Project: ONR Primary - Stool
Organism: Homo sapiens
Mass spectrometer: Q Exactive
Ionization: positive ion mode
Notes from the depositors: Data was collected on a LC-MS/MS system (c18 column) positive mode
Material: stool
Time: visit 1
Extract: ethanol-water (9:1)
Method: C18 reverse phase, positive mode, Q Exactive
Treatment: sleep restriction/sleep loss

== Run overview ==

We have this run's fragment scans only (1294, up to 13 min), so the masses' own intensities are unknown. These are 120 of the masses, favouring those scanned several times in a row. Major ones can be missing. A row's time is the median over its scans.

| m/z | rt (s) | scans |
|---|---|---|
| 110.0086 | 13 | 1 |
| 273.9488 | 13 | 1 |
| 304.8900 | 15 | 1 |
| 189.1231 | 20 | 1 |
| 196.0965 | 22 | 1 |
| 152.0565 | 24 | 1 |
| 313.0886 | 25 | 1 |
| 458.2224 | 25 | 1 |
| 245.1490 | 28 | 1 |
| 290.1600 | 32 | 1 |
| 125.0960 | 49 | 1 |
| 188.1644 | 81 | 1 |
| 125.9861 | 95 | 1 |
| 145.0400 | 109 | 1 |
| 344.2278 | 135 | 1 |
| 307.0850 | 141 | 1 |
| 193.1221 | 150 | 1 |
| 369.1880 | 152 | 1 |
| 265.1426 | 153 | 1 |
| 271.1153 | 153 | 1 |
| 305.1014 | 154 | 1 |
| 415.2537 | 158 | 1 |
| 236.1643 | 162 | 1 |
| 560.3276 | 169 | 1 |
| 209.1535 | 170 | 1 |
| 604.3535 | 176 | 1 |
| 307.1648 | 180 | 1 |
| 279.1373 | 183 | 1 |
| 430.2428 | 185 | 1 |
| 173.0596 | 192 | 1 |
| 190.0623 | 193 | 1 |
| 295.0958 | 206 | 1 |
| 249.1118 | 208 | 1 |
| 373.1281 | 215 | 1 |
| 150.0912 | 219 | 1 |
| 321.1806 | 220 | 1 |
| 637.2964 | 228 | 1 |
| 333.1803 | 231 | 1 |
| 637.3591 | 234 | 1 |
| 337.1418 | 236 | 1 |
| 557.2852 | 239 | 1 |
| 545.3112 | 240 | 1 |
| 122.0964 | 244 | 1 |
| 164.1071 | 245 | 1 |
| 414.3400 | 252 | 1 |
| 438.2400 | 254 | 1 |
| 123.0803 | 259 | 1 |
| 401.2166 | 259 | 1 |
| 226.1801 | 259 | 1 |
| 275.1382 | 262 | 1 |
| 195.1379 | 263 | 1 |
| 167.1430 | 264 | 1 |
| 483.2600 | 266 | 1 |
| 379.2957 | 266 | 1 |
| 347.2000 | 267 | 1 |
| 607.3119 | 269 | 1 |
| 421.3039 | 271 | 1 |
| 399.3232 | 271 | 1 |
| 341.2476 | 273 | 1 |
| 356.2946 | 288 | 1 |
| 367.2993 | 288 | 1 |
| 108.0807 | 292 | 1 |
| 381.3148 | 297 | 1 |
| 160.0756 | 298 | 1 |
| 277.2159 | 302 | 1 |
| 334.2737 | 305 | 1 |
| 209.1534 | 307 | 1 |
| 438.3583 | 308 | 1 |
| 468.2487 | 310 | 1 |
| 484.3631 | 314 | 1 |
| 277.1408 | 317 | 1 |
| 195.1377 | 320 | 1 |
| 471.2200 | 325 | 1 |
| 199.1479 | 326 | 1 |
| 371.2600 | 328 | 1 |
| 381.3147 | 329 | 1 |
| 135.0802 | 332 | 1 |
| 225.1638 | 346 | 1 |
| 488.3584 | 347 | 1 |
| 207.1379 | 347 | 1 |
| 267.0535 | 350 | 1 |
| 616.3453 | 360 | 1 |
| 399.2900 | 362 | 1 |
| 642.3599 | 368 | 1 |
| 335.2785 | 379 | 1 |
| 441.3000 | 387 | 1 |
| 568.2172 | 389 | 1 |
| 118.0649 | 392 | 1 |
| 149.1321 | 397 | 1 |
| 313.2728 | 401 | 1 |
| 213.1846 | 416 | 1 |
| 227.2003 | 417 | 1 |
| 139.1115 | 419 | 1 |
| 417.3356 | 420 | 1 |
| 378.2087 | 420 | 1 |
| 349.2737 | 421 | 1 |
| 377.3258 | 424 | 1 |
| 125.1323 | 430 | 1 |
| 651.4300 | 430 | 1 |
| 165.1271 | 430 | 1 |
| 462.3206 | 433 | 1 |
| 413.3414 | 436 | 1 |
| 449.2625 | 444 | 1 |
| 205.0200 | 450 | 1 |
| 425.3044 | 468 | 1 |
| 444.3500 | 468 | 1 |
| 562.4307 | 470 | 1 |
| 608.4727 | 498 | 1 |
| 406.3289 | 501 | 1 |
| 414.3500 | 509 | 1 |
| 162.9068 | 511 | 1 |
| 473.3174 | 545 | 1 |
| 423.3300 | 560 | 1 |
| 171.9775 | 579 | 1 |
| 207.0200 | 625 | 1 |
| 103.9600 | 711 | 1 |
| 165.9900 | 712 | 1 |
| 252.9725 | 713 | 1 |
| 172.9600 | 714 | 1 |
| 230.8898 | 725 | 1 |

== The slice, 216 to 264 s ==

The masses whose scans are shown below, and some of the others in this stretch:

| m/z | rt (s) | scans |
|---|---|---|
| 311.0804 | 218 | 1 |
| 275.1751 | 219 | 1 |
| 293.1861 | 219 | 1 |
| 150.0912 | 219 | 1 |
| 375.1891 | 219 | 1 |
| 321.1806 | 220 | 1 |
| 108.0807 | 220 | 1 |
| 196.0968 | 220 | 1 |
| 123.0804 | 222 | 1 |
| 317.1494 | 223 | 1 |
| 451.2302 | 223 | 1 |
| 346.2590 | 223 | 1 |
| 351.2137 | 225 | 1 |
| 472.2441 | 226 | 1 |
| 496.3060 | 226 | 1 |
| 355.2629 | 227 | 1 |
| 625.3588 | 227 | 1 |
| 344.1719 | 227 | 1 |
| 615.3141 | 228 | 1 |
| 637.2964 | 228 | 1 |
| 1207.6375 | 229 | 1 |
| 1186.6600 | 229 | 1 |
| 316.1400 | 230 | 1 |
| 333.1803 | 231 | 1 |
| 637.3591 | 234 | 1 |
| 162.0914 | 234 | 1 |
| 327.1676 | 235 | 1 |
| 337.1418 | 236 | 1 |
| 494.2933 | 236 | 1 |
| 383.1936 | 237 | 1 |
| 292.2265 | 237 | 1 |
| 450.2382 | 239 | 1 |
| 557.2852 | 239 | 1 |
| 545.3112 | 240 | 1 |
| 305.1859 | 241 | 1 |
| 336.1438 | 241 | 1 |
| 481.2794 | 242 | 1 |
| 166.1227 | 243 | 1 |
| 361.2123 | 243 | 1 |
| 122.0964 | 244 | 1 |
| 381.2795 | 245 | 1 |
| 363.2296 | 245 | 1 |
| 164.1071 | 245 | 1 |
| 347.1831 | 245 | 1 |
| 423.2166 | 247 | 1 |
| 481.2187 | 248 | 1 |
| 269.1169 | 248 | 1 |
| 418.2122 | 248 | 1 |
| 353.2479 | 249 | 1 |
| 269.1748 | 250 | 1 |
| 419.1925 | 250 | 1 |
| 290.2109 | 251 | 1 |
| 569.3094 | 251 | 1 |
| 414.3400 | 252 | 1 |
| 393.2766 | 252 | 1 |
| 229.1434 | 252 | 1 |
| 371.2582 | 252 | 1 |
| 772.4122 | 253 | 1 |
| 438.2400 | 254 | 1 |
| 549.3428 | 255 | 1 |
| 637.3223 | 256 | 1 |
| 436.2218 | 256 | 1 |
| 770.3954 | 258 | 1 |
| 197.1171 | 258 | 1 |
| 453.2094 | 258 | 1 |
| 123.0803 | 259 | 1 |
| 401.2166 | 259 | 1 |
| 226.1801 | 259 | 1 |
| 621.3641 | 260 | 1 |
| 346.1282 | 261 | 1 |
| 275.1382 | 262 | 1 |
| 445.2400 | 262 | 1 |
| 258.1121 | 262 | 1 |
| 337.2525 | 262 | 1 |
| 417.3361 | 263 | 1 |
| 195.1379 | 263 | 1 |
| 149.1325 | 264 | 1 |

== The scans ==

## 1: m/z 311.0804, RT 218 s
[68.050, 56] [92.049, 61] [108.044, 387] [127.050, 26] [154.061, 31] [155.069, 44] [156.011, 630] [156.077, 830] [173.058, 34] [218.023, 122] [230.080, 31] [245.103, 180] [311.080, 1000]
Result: Neutral formula C12H14N4O4S ([M+H]+); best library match Sulfadimethoxine, SMILES COc1cc(NS(=O)(=O)c2ccc(N)cc2)nc(OC)n1. Alternative with the same formula: Sulfadoxine (COc1ncnc(NS(=O)(=O)c2ccc(N)cc2)c1OC). (Benzenoids / Benzene and substituted derivatives).
Peaks:
- 92.049: C6H6N+
- 108.044: C6H6NO+
- 127.050: C5H7N2O2+ (C7H8N2O2S lost)
- 154.061: C6H8N3O2+ (C6H7NO2S lost)
- 156.011: C6H6NO2S+ (C6H9N3O2 lost)
- 156.077: C6H10N3O2+ (C6H5NO2S lost)
- 218.023: C6H8N3O4S+ (C6H7N lost)
- 245.103: C12H13N4O2+ (H2O2S lost)
- 311.080: precursor

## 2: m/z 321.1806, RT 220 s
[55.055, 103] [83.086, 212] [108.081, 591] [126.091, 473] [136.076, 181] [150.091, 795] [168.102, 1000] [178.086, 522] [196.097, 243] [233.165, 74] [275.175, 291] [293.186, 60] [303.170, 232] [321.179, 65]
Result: C17H25N2O4+; most likely C17H24N2O4 as [M+H]+. No structure assigned.
Peaks:
- 55.055: C4H7+
- 83.086: C6H11+
- 108.081: C7H10N+
- 126.091: C7H12NO+ (C10H13NO3 lost)
- 136.076: C8H10NO+ (C9H15NO3 lost)
- 150.091: C9H12NO+ (C8H13NO3 lost)
- 168.102: C9H14NO2+ (C8H11NO2 lost)
- 178.086: C10H12NO2+ (C7H13NO2 lost)
- 196.097: C10H14NO3+ (C7H11NO lost)
- 233.165: C14H21N2O+ (C3H4O3 lost)
- 275.175: C16H23N2O2+ (CH2O2 lost)
- 293.186: C16H25N2O3+ (CO lost)
- 303.170: C17H23N2O3+ (H2O lost)
- 321.179: precursor

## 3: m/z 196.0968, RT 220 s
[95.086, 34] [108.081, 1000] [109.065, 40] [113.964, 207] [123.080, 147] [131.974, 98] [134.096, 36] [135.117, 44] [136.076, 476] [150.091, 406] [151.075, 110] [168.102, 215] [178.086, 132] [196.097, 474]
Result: The ion is C10H14NO3+.
Peaks:
- 108.081: C7H10N+ (C3H4O3 lost)
- 123.080: C8H11O+ (C2H3NO2 lost)
- 136.076: C8H10NO+ (C2H4O2 lost)
- 150.091: C9H12NO+ (CH2O2 lost)
- 151.075: C9H11O2+ (CH3NO lost)
- 168.102: C9H14NO2+ (CO lost)
- 178.086: C10H12NO2+ (H2O lost)
- 196.097: precursor

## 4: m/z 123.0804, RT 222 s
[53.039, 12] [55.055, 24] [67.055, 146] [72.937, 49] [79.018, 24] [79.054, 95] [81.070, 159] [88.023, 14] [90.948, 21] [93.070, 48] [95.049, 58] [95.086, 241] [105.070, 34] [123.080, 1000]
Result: The ion is C8H11O+.
Peaks:
- 53.039: C4H5+ (C4H6O lost)
- 55.055: C4H7+ (C4H4O lost)
- 67.055: C5H7+ (C3H4O lost)
- 79.018: C5H3O+ (C3H8 lost)
- 79.054: C6H7+ (C2H4O lost)
- 81.070: C6H9+ (C2H2O lost)
- 93.070: C7H9+ (CH2O lost)
- 95.049: C6H7O+ (C2H4 lost)
- 95.086: C7H11+ (CO lost)
- 105.070: C8H9+ (H2O lost)
- 123.080: precursor

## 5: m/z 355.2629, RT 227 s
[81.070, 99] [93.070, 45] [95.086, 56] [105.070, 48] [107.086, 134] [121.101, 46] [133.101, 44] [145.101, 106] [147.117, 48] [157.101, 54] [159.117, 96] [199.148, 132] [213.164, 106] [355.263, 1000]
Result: The ion is C24H35O2+. Likely class: Steroids and steroid derivatives.
Chance of each structure for C24H38O4 [M+H-2H2O]+:
- Apocholic acid, CC(CCC(=O)O)C1CCC2=C3CCC4CC(O)CCC4(C)C3CC(O)C21C 0.07
- 3a,7k-chenodeoxy-cholic-acid, CC(CCC(=O)O)C1CCC2C3C(=O)CC4CC(O)CCC4(C)C3CCC12C 0.04
- not listed 0.89
Peaks:
- 81.070: C6H9+
- 93.070: C7H9+
- 95.086: C7H11+
- 105.070: C8H9+
- 107.086: C8H11+
- 121.101: C9H13+
- 133.101: C10H13+
- 145.101: C11H13+
- 147.117: C11H15+
- 157.101: C12H13+ (C12H22O2 lost)
- 159.117: C12H15+ (C12H20O2 lost)
- 199.148: C15H19+ (C9H16O2 lost)
- 213.164: C16H21+ (C8H14O2 lost)
- 355.263: precursor

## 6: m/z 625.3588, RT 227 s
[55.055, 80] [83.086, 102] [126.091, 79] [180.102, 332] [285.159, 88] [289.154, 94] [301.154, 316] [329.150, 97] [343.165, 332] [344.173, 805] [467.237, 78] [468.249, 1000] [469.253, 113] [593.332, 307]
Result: C34H49N4O7+; most likely C34H48N4O7 as [M+H]+. No structure assigned. Likely class: Tetrapyrroles and derivatives.
Peaks:
- 55.055: C4H7+
- 83.086: C6H11+
- 126.091: C7H12NO+
- 180.102: C10H14NO2+
- 285.159: C17H21N2O2+
- 289.154: C16H21N2O3+
- 301.154: C17H21N2O3+
- 329.150: C18H21N2O4+
- 343.165: C19H23N2O4+
- 344.173: C19H24N2O4+•
- 468.249: C26H34N3O5+ (C8H15NO2 lost)
- 593.332: C33H45N4O6+ (CH4O lost)

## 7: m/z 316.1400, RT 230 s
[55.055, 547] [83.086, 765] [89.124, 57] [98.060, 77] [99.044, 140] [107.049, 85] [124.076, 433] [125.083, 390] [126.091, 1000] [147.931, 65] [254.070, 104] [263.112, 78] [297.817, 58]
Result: Best ion formula, uncertain: C15H18N5O3+.
Peaks:
- 55.055: C4H7+
- 83.086: C6H11+
- 98.060: C5H8NO+
- 99.044: C5H7O2+
- 107.049: C7H7O+
- 124.076: C7H10NO+ (C8H8N4O2 lost)
- 126.091: C7H12NO+ (C8H6N4O2 lost)
- 254.070: C14H10N2O3+•

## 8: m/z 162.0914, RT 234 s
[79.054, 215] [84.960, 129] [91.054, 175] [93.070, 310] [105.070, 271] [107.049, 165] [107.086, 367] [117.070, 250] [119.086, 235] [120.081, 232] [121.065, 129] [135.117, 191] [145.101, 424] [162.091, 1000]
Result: Best ion formula, uncertain: C10H12NO+.
Peaks:
- 79.054: C6H7+ (C4H5NO lost)
- 91.054: C7H7+ (C3H5NO lost)
- 93.070: C7H9+ (C3H3NO lost)
- 105.070: C8H9+ (C2H3NO lost)
- 107.049: C7H7O+ (C3H5N lost)
- 107.086: C8H11+ (C2HNO lost)
- 117.070: C9H9+ (CH3NO lost)
- 119.086: C9H11+ (HNCO lost)
- 120.081: C8H10N+ (C2H2O lost)
- 121.065: C8H9O+ (C2H3N lost)
- 162.091: precursor

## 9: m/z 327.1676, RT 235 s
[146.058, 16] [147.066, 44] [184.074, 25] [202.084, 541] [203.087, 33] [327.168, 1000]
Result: Best ion formula, uncertain: C17H24N2NaO3+.
Peaks:
- 202.084: C10H13NNaO2+ (C7H11NO lost)
- 327.168: precursor

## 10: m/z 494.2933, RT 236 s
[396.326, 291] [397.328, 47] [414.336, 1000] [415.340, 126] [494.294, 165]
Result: C27H44NO5S+; most likely C27H43NO5S as [M+H]+. No structure assigned.
Peaks:
- 396.326: C27H42NO+ (H2O4S lost)
- 414.336: C27H44NO2+ (SO3 lost)
- 494.294: precursor

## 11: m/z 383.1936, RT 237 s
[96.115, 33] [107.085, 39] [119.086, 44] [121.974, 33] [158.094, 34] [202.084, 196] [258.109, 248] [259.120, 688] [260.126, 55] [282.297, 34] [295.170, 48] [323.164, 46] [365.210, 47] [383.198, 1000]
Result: Fragments with one fitting formula: 119.086 C9H11+, 107.085 C8H11+. Candidate ion formulas, none certain: C20H28N2NaO4+ 0.13.

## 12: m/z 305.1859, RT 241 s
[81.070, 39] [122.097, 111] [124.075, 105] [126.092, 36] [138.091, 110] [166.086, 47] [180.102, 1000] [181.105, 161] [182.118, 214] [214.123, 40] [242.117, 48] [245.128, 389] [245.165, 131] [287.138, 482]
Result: Best ion formula, uncertain: C17H25N2O3+.
Peaks:
- 122.097: C8H12N+ (C9H13NO3 lost)
- 124.075: C7H10NO+ (C10H15NO2 lost)
- 138.091: C8H12NO+ (C9H13NO2 lost)
- 166.086: C9H12NO2+ (C8H13NO lost)
- 180.102: C10H14NO2+ (C7H11NO lost)
- 182.118: C10H16NO2+ (C7H9NO lost)
- 242.117: C15H16NO2+
- 245.128: C14H17N2O2+ (C3H8O lost)
- 245.165: C15H21N2O+ (C2H4O2 lost)

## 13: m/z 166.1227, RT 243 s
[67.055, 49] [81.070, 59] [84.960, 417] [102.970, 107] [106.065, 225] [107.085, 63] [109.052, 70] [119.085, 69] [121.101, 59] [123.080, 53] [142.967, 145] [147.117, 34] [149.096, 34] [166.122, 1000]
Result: Best ion formula, uncertain: C10H16NO+.

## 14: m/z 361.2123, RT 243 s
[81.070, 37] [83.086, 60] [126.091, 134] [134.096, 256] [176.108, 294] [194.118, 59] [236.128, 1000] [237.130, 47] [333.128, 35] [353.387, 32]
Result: Fragments with one fitting formula: 134.096 C9H12N+, 126.091 C7H12NO+, 83.086 C6H11+. Candidate ion formulas, none certain: C20H29N2O4+ 0.40.

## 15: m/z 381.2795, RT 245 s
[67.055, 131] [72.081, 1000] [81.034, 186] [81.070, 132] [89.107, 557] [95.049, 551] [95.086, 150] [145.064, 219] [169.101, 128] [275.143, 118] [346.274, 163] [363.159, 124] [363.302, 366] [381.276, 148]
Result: Fragments with one fitting formula: 169.101 C13H13+, 95.086 C7H11+, 95.049 C6H7O+, 89.107 C4H13N2+, 81.070 C6H9+, 81.034 C5H5O+, 72.081 C4H10N+, 67.055 C5H7+.

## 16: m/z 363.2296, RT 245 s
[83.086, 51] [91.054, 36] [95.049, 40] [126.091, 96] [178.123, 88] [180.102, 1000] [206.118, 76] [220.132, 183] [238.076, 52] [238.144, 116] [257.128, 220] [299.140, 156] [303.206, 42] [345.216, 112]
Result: Fragments with one fitting formula: 126.091 C7H12NO+, 83.086 C6H11+.

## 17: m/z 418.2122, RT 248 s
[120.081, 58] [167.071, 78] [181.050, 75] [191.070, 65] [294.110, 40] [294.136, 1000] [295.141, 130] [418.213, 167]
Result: Fragments with one fitting formula: 167.071 C9H11O3+, 120.081 C8H10N+.

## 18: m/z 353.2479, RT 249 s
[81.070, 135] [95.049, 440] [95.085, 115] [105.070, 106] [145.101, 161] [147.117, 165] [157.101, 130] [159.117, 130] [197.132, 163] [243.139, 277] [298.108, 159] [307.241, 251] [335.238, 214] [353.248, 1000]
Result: Best ion formula, uncertain: C24H33O2+.
Peaks:
- 81.070: C6H9+
- 95.049: C6H7O+
- 95.085: C7H11+
- 105.070: C8H9+
- 145.101: C11H13+
- 147.117: C11H15+
- 157.101: C12H13+ (C12H20O2 lost)
- 159.117: C12H15+ (C12H18O2 lost)
- 197.132: C15H17+ (C9H16O2 lost)
- 243.139: C16H19O2+ (C8H14 lost)
- 307.241: C23H31+ (CH2O2 lost)
- 335.238: C24H31O+ (H2O lost)
- 353.248: precursor

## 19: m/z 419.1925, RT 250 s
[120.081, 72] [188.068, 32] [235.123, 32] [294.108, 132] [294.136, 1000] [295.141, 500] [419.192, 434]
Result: Fragments with one fitting formula: 120.081 C8H10N+. Candidate ion formulas, none certain: C20H27N4O6+ 0.13.

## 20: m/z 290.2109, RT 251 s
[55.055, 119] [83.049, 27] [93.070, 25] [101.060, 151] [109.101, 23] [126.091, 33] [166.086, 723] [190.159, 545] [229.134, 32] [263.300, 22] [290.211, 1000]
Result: Best ion formula, uncertain: C18H28NO2+.
Peaks:
- 55.055: C4H7+
- 101.060: C5H9O2+ (C13H19N lost)
- 126.091: C7H12NO+ (C11H16O lost)
- 166.086: C9H12NO2+ (C9H16 lost)
- 190.159: C13H20N+ (C5H8O2 lost)
- 290.211: precursor

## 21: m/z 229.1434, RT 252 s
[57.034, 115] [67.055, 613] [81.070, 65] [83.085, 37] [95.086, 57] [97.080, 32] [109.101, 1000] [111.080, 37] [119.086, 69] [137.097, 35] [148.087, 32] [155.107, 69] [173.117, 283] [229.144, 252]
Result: C12H21O4+; most likely C12H20O4 as [M+H]+. No structure assigned.
Peaks:
- 57.034: C3H5O+ (C9H16O3 lost)
- 67.055: C5H7+ (C7H14O4 lost)
- 81.070: C6H9+ (C6H12O4 lost)
- 95.086: C7H11+ (C5H10O4 lost)
- 109.101: C8H13+ (C4H8O4 lost)
- 119.086: C9H11+
- 155.107: C9H15O2+ (C3H6O2 lost)
- 173.117: C9H17O3+ (C3H4O lost)
- 229.144: precursor

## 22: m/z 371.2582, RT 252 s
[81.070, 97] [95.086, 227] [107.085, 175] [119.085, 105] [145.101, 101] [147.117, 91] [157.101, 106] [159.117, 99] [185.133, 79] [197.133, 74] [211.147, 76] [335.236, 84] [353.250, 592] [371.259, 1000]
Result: The ion is C24H35O3+. Likely class: Steroids and steroid derivatives.
Peaks:
- 81.070: C6H9+
- 95.086: C7H11+
- 107.085: C8H11+
- 119.085: C9H11+
- 145.101: C11H13+
- 147.117: C11H15+
- 157.101: C12H13+
- 159.117: C12H15+
- 185.133: C14H17+ (C10H18O3 lost)
- 197.133: C15H17+ (C9H18O3 lost)
- 211.147: C16H19+ (C8H16O3 lost)
- 335.236: C24H31O+ (2 H2O lost)
- 371.259: precursor

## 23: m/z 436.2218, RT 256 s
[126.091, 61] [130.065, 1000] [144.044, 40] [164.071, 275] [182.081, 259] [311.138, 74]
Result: Best ion formula, uncertain: C25H30N3O4+.
Peaks:
- 126.091: C7H12NO+
- 130.065: C9H8N+
- 164.071: C9H10NO2+
- 182.081: C9H12NO3+
- 311.138: C18H19N2O3+ (C7H11NO lost)

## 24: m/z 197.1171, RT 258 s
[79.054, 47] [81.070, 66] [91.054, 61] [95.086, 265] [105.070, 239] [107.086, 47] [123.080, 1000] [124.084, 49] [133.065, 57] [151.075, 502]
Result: The ion is C11H17O3+.
Peaks:
- 79.054: C6H7+ (C5H10O3 lost)
- 81.070: C6H9+ (C5H8O3 lost)
- 91.054: C7H7+ (C4H10O3 lost)
- 95.086: C7H11+ (C4H6O3 lost)
- 105.070: C8H9+ (C3H8O3 lost)
- 107.086: C8H11+ (C3H6O3 lost)
- 123.080: C8H11O+ (C3H6O2 lost)
- 133.065: C9H9O+
- 151.075: C9H11O2+ (C2H6O lost)

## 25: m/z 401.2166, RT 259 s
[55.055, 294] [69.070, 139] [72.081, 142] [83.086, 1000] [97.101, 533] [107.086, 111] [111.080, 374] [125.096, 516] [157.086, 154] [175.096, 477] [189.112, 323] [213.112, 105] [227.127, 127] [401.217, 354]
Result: Best ion formula, uncertain: C20H33O8+.
Peaks:
- 55.055: C4H7+
- 69.070: C5H9+
- 83.086: C6H11+
- 97.101: C7H13+
- 107.086: C8H11+
- 111.080: C7H11O+
- 125.096: C8H13O+
- 157.086: C8H13O3+
- 175.096: C8H15O4+
- 189.112: C9H17O4+
- 213.112: C11H17O4+ (C9H16O4 lost)
- 227.127: C12H19O4+ (C8H14O4 lost)
- 401.217: precursor

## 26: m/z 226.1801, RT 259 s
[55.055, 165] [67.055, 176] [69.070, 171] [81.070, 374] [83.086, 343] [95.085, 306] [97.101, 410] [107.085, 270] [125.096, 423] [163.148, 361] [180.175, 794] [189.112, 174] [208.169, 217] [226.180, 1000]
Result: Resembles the [M+H-H2O]+ spectrum of FA 13:1;O2 (m/z 227.1642); the precursor differs by +HN -O. That gives C13H24NO2+. Suggests O replaced by NH (such as acid to amide). The formula is firmer than the structure.
Peaks:
- 55.055: C4H7+ (C9H17NO2 lost)
- 67.055: C5H7+ (C8H17NO2 lost)
- 69.070: C5H9+ (C8H15NO2 lost)
- 81.070: C6H9+ (C7H15NO2 lost)
- 83.086: C6H11+ (C7H13NO2 lost)
- 95.085: C7H11+ (C6H13NO2 lost)
- 97.101: C7H13+ (C6H11NO2 lost)
- 107.085: C8H11+ (C5H13NO2 lost)
- 125.096: C8H13O+ (C5H11NO lost)
- 163.148: C12H19+ (CH5NO2 lost)
- 180.175: C12H22N+ (CH2O2 lost)
- 226.180: precursor

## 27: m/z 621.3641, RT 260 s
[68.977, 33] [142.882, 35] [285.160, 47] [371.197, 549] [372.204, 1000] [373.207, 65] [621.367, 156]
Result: C35H49N4O6+; most likely C35H48N4O6 as [M+H]+. No structure assigned. Likely class: Tetrapyrroles and derivatives.
Chance of each structure for C35H48N4O6 [M+H]+:
- CCC1=C(C)C(Cc2[nH]c(C=C3N=C(CC4NC(=O)C(C)C4CC)C(C)=C3CCC(=O)OC)c(CCC(=O)OC)c2C)NC1=O (in silico) 0.18
- not listed 0.82
Peaks:
- 285.160: C17H21N2O2+
- 371.197: C21H27N2O4+
- 372.204: C21H28N2O4+•
- 621.367: precursor

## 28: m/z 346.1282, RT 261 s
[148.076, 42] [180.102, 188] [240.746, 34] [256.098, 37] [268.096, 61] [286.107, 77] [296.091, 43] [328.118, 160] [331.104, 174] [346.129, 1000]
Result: The ion is C18H20NO6+.
Peaks:
- 148.076: C9H10NO+ (C9H10O5 lost)
- 180.102: C10H14NO2+ (C8H6O4 lost)
- 268.096: C16H14NO3+ (C2H6O3 lost)
- 286.107: C16H16NO4+ (C2H4O2 lost)
- 296.091: C17H14NO4+
- 328.118: C18H18NO5+ (H2O lost)
- 331.104: C17H17NO6+•
- 346.129: precursor

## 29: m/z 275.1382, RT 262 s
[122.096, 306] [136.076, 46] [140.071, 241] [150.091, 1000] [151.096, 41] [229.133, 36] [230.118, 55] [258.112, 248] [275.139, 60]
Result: Best ion formula, uncertain: C15H19N2O3+. The call may need more than this one scan.
Peaks:
- 122.096: C8H12N+ (C7H7NO3 lost)
- 136.076: C8H10NO+ (C7H9NO2 lost)
- 140.071: C7H10NO2+ (C8H9NO lost)
- 150.091: C9H12NO+ (C6H7NO2 lost)
- 230.118: C14H16NO2+ (CH3NO lost)
- 258.112: C15H16NO3+ (NH3 lost)
- 275.139: precursor

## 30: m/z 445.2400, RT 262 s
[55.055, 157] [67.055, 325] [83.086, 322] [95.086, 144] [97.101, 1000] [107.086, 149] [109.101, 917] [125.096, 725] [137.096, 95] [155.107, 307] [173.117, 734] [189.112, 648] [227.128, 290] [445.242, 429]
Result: The ion is C20H38NaO9+. This ion alone may not settle the call.
Peaks:
- 55.055: C4H7+
- 67.055: C5H7+
- 83.086: C6H11+
- 95.086: C7H11+
- 97.101: C7H13+
- 107.086: C8H11+
- 109.101: C8H13+
- 125.096: C8H13O+
- 137.096: C9H13O+
- 155.107: C9H15O2+
- 173.117: C9H17O3+
- 189.112: C9H17O4+
- 227.128: C12H19O4+
- 445.242: precursor

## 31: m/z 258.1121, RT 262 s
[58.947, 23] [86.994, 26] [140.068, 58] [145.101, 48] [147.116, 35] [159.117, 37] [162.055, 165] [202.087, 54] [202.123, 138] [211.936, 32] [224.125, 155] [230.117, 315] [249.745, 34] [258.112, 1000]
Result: C15H16NO3+; most likely C15H15NO3 as [M+H]+. No structure assigned.
Peaks:
- 145.101: C11H13+ (C4H3NO3 lost)
- 159.117: C12H15+ (C3HNO3 lost)
- 162.055: C9H8NO2+ (C6H8O lost)
- 202.087: C12H12NO2+ (C3H4O lost)
- 202.123: C13H16NO+ (C2O2 lost)
- 230.117: C14H16NO2+ (CO lost)
- 258.112: precursor

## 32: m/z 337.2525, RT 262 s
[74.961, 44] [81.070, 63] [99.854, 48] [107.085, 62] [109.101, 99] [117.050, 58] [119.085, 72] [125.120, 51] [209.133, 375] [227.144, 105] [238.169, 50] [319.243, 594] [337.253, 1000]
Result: Best ion formula, uncertain: C24H33O+.
Peaks:
- 81.070: C6H9+
- 107.085: C8H11+
- 109.101: C8H13+
- 119.085: C9H11+
- 209.133: C16H17+ (C8H16O lost)
- 227.144: C16H19O+ (C8H14 lost)
- 319.243: C24H31+ (H2O lost)
- 337.253: precursor

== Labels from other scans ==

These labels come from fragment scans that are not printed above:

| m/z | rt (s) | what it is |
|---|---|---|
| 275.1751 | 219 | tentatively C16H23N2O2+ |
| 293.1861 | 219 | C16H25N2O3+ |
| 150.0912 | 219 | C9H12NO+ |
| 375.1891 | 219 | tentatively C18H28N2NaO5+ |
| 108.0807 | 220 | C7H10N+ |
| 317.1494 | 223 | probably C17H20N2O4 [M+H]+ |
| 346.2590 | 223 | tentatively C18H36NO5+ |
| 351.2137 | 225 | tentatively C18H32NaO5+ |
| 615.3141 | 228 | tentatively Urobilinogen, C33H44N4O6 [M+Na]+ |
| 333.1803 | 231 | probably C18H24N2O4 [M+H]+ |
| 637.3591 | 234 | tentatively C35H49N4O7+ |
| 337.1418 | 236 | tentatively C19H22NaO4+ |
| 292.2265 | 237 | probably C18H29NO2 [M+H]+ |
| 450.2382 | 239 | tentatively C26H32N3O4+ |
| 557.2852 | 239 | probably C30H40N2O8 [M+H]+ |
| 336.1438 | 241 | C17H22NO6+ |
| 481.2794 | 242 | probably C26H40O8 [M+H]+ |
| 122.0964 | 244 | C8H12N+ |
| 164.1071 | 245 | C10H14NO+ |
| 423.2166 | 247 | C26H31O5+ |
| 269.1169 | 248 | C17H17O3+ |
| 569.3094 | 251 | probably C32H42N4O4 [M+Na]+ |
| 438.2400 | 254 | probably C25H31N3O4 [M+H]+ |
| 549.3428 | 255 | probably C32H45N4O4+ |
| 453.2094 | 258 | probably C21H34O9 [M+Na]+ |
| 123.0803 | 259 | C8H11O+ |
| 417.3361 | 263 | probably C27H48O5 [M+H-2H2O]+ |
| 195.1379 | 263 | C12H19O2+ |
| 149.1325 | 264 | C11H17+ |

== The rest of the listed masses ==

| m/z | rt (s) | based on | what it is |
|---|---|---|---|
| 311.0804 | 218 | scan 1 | putatively Sulfadimethoxine or an isomer, C12H14N4O4S [M+H]+, often an added standard |
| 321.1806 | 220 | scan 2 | probably C17H24N2O4 [M+H]+ |
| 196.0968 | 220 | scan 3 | C10H14NO3+ |
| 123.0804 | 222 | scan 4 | C8H11O+ |
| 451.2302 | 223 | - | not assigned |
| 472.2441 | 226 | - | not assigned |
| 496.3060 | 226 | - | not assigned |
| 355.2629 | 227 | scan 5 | C24H35O2+ |
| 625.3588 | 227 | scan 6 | probably C34H48N4O7 [M+H]+ |
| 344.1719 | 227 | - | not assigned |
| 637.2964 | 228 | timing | probably [M+2Na-H]+ of the molecule that gives 615.3141 (tentatively Urobilinogen) |
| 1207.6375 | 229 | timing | probably [2M+Na]+ of the molecule that gives 615.3141 (tentatively Urobilinogen) |
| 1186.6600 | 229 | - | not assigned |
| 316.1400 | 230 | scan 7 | tentatively C15H18N5O3+ |
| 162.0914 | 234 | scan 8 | tentatively C10H12NO+ |
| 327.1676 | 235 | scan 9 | tentatively C17H24N2NaO3+ |
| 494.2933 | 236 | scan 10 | probably C27H43NO5S [M+H]+ |
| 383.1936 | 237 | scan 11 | not assigned |
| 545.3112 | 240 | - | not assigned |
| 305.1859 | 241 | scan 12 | tentatively C17H25N2O3+ |
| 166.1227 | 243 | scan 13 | tentatively C10H16NO+ |
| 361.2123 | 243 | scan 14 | not assigned |
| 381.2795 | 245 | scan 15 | not assigned |
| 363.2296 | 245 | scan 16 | not assigned |
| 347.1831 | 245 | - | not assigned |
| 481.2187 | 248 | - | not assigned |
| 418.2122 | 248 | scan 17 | not assigned |
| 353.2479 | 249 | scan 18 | tentatively C24H33O2+ |
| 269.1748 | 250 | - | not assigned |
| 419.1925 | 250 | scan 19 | not assigned |
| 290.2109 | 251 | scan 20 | tentatively C18H28NO2+ |
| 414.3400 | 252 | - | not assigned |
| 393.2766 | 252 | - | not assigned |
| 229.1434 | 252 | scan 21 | probably C12H20O4 [M+H]+ |
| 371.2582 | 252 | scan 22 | C24H35O3+ |
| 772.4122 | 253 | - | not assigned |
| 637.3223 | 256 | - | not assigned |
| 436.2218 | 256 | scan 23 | tentatively C25H30N3O4+ |
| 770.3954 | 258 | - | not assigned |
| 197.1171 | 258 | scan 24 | C11H17O3+ |
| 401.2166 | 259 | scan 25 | tentatively C20H33O8+ |
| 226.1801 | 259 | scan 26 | C13H24NO2+ |
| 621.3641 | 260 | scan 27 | probably C35H48N4O6 [M+H]+ |
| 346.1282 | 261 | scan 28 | C18H20NO6+ |
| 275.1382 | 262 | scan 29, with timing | probably [M+NH4]+ of the molecule that gives 258.1121 (C15H15NO3) |
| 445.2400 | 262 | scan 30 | probably C20H38NaO9+ |
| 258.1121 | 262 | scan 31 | probably C15H15NO3 [M+H]+ |
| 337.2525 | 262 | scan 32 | tentatively C24H33O+ |

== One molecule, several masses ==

- At 228 s, 3 masses probably come from one molecule, tentatively Urobilinogen (C33H44N4O6): 615.3141 [M+Na]+, 637.2964 [M+2Na-H]+ and 1207.6375 [2M+Na]+.
- At 262 s, 2 masses probably come from one molecule, C15H15NO3: 258.1121 [M+H]+ and 275.1382 [M+NH4]+.